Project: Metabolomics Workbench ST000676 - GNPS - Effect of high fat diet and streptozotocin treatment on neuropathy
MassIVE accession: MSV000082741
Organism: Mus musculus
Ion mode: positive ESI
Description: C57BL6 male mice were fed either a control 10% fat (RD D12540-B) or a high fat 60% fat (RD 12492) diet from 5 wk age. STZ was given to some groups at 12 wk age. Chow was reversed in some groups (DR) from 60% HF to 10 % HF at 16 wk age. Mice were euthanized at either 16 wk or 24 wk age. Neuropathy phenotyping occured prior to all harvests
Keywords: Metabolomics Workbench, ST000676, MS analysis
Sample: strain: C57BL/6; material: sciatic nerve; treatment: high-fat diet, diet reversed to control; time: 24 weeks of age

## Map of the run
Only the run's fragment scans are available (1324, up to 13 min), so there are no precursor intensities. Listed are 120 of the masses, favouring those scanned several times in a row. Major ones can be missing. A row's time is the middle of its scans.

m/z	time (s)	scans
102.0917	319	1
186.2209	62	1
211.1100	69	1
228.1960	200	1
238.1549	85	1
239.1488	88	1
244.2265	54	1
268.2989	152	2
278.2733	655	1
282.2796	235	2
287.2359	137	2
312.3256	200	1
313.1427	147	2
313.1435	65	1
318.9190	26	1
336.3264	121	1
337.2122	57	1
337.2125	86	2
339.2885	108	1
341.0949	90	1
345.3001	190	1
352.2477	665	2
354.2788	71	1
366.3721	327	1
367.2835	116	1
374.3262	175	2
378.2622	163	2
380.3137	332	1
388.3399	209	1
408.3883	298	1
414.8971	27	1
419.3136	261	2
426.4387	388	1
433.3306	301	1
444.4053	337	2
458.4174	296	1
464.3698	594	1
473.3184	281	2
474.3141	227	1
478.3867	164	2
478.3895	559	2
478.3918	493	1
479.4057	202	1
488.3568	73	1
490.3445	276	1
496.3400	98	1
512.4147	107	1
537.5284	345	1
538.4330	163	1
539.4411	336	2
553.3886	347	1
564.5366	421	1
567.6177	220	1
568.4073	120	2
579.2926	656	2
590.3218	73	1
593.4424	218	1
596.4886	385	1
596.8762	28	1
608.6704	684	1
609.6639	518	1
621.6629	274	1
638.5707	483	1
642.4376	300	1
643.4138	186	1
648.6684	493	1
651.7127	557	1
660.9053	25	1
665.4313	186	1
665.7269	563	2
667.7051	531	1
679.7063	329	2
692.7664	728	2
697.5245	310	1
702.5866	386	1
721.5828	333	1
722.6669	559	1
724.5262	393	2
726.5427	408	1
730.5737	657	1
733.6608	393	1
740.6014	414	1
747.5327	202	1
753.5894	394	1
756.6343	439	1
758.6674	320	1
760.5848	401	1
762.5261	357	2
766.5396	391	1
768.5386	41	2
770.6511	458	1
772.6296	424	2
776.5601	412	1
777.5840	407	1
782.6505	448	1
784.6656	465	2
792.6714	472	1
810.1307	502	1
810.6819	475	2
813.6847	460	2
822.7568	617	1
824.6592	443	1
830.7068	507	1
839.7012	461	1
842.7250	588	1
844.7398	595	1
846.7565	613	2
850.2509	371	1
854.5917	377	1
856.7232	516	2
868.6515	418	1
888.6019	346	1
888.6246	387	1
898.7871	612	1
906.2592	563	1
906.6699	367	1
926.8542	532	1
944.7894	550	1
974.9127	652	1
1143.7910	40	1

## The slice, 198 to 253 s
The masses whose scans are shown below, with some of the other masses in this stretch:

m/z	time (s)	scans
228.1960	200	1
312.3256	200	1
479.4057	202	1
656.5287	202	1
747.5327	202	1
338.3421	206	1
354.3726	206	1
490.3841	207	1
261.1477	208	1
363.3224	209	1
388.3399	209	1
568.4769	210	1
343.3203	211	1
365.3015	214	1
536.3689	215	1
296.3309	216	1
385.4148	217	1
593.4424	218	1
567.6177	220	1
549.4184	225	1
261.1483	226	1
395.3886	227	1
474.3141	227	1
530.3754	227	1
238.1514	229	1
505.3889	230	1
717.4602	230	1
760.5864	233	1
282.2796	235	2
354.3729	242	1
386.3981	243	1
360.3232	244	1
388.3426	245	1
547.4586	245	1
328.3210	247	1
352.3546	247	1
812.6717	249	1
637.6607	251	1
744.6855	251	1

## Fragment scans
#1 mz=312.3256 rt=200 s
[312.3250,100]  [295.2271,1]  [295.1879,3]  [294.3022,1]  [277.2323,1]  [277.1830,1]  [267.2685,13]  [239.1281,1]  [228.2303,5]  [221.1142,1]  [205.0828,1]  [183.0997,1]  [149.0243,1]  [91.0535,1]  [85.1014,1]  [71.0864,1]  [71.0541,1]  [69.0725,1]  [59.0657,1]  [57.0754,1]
Likely formula C20H41NO ([M+H]+, ion C20H42NO+). Confidence 0.92.
Fragment ions: 312.3250 = precursor; 267.2685 = C18H35O+; 228.2303 = C14H30NO+; 85.1014 = C6H13+; 71.0864 = C5H11+

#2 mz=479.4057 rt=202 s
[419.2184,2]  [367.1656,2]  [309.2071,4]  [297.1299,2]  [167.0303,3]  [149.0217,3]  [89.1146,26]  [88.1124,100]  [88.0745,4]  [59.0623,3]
Candidate ion formulas, none certain: C25H55N2O6+ 0.09. By mass alone: 88.1124 C5H14N+.

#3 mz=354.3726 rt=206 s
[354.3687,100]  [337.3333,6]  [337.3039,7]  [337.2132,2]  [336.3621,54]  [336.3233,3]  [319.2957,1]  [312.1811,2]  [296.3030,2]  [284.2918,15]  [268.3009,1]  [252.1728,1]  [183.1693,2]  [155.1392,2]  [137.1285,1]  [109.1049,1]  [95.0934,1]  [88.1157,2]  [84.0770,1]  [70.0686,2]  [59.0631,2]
Candidate ion formulas, none certain: C23H48NO+ 0.81. If right, neutral C23H47NO, [M+H]+. Precursor loses H2O to 336.3621.

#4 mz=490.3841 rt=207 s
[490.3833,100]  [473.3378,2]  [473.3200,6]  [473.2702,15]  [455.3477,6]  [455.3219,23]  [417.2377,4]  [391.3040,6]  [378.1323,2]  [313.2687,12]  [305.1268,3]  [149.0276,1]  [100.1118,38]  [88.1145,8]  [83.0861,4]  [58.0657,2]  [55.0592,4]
Precursor loses H2O + NH3 to 455.3477. By mass alone: 100.1118 C6H14N+, 83.0861 C6H11+, 58.0657 C3H8N+.

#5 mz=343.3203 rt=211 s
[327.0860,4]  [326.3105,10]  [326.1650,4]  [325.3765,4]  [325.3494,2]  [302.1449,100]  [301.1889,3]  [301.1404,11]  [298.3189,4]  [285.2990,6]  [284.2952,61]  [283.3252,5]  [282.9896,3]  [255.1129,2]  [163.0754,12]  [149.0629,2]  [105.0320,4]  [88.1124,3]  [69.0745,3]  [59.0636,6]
Ion formula probably C21H43O3+. This ion alone may not settle the call. Much of the strong signal is not assigned to this ion.

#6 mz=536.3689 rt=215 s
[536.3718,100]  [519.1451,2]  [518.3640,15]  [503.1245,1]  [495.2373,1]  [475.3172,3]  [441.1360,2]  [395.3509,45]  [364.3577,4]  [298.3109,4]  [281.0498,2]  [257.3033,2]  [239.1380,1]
Lipid: LPE 22:1 (C27H54NO7P, [M+H]+).
Fragment ions: 536.3718 = precursor; 475.3172 = C25H48O6P+; 395.3509 = C25H47O3+; 364.3577 = C24H46NO+; 298.3109 = C19H40NO+

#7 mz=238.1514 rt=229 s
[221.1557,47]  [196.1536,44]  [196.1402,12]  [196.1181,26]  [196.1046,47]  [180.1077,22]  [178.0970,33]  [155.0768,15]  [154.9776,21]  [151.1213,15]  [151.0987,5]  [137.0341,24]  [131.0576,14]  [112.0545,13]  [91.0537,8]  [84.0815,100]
Precursor loses C2H2O to 196.1402, C3H6 to 196.1046. By mass alone: 84.0815 C5H10N+.

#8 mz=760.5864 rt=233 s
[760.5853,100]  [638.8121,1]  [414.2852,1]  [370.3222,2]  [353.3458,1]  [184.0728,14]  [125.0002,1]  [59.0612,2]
[M+H]+ of PC 34:1, C42H82NO8P (rule-based lipid annotation).
Fragment ions: 760.5853 = precursor; 184.0728 = C5H15NO4P+; 125.0002 = C2H6O4P+

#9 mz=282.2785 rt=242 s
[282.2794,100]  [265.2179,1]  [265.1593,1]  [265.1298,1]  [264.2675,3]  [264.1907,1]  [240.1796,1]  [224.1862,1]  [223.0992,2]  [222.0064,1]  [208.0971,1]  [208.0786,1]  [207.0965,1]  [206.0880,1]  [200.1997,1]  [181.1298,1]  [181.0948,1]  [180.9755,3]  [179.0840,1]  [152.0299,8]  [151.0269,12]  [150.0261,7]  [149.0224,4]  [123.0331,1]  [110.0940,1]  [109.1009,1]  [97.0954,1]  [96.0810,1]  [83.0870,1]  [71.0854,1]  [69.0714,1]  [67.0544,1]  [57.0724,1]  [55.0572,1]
Ion formula probably C18H36NO+.

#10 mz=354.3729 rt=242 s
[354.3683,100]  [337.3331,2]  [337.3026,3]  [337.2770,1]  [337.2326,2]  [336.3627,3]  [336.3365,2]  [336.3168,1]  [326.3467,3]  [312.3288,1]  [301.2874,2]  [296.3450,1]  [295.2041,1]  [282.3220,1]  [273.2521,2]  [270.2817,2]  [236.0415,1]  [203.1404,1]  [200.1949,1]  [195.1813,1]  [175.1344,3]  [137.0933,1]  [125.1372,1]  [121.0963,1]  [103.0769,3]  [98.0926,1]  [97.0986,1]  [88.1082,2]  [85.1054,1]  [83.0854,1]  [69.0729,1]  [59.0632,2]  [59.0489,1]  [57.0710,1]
Precursor loses H2O to 336.3627. By mass alone: 121.0963 C4H13N2O2+, 83.0854 C6H11+, 59.0489 C3H7O+.

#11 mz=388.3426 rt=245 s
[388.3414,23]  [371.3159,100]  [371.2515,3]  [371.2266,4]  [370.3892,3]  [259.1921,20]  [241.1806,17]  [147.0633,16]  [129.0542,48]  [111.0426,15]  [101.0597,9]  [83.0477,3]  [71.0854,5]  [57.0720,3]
The ion is C22H46NO4+. This ion alone may not settle the call. Confidence 0.95.
Fragment ions: 388.3414 = precursor; 371.3159 = C22H43O4+; 129.0542 = C6H9O3+; 101.0597 = C5H9O2+; 71.0854 = C5H11+

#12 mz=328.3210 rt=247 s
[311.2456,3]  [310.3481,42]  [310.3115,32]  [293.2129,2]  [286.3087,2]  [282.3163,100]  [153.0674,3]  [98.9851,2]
The ion is C20H42NO2+. Confidence 0.99.
Fragment ions: 310.3115 = C20H40NO+; 282.3163 = C19H40N+

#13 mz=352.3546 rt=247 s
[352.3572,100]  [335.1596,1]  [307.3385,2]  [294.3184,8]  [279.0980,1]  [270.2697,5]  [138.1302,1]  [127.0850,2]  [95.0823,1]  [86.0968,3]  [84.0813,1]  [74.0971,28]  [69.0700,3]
By mass alone: 86.0968 C5H12N+, 74.0971 C4H12N+, 69.0700 C5H9+.

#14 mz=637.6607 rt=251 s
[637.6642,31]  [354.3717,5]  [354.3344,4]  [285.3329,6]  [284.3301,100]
Candidate ion formulas, none certain: C41H85N2O2+ 0.32.

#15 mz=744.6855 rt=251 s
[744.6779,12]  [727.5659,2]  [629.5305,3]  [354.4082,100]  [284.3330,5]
Candidate ion formulas, none certain: C48H90NO4+ 0.63.

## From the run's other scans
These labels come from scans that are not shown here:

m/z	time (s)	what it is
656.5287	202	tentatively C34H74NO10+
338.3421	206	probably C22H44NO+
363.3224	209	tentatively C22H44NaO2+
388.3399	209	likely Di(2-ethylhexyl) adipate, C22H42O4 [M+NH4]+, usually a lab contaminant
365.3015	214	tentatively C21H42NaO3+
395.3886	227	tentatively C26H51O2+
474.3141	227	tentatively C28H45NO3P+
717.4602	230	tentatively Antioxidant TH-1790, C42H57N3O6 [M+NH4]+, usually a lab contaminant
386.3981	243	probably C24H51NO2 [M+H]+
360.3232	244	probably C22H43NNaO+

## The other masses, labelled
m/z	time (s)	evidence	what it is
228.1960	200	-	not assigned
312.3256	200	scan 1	probably C20H41NO [M+H]+
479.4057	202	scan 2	not assigned
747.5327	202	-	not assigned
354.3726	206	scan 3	not assigned
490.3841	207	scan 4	not assigned
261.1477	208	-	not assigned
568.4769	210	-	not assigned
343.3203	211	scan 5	tentatively C21H43O3+ (the spectrum may be mixed)
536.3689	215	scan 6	LPE 22:1, C27H54NO7P [M+H]+
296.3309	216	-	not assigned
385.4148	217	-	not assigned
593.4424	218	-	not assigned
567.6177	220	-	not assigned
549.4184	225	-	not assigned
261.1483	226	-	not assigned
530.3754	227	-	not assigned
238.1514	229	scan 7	not assigned
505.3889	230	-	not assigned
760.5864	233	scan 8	PC 34:1, C42H82NO8P [M+H]+
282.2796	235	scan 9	tentatively C18H36NO+
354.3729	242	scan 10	not assigned
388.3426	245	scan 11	probably C22H46NO4+
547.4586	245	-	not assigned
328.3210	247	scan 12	C20H42NO2+
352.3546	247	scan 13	not assigned
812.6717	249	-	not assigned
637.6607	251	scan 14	not assigned
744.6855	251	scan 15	not assigned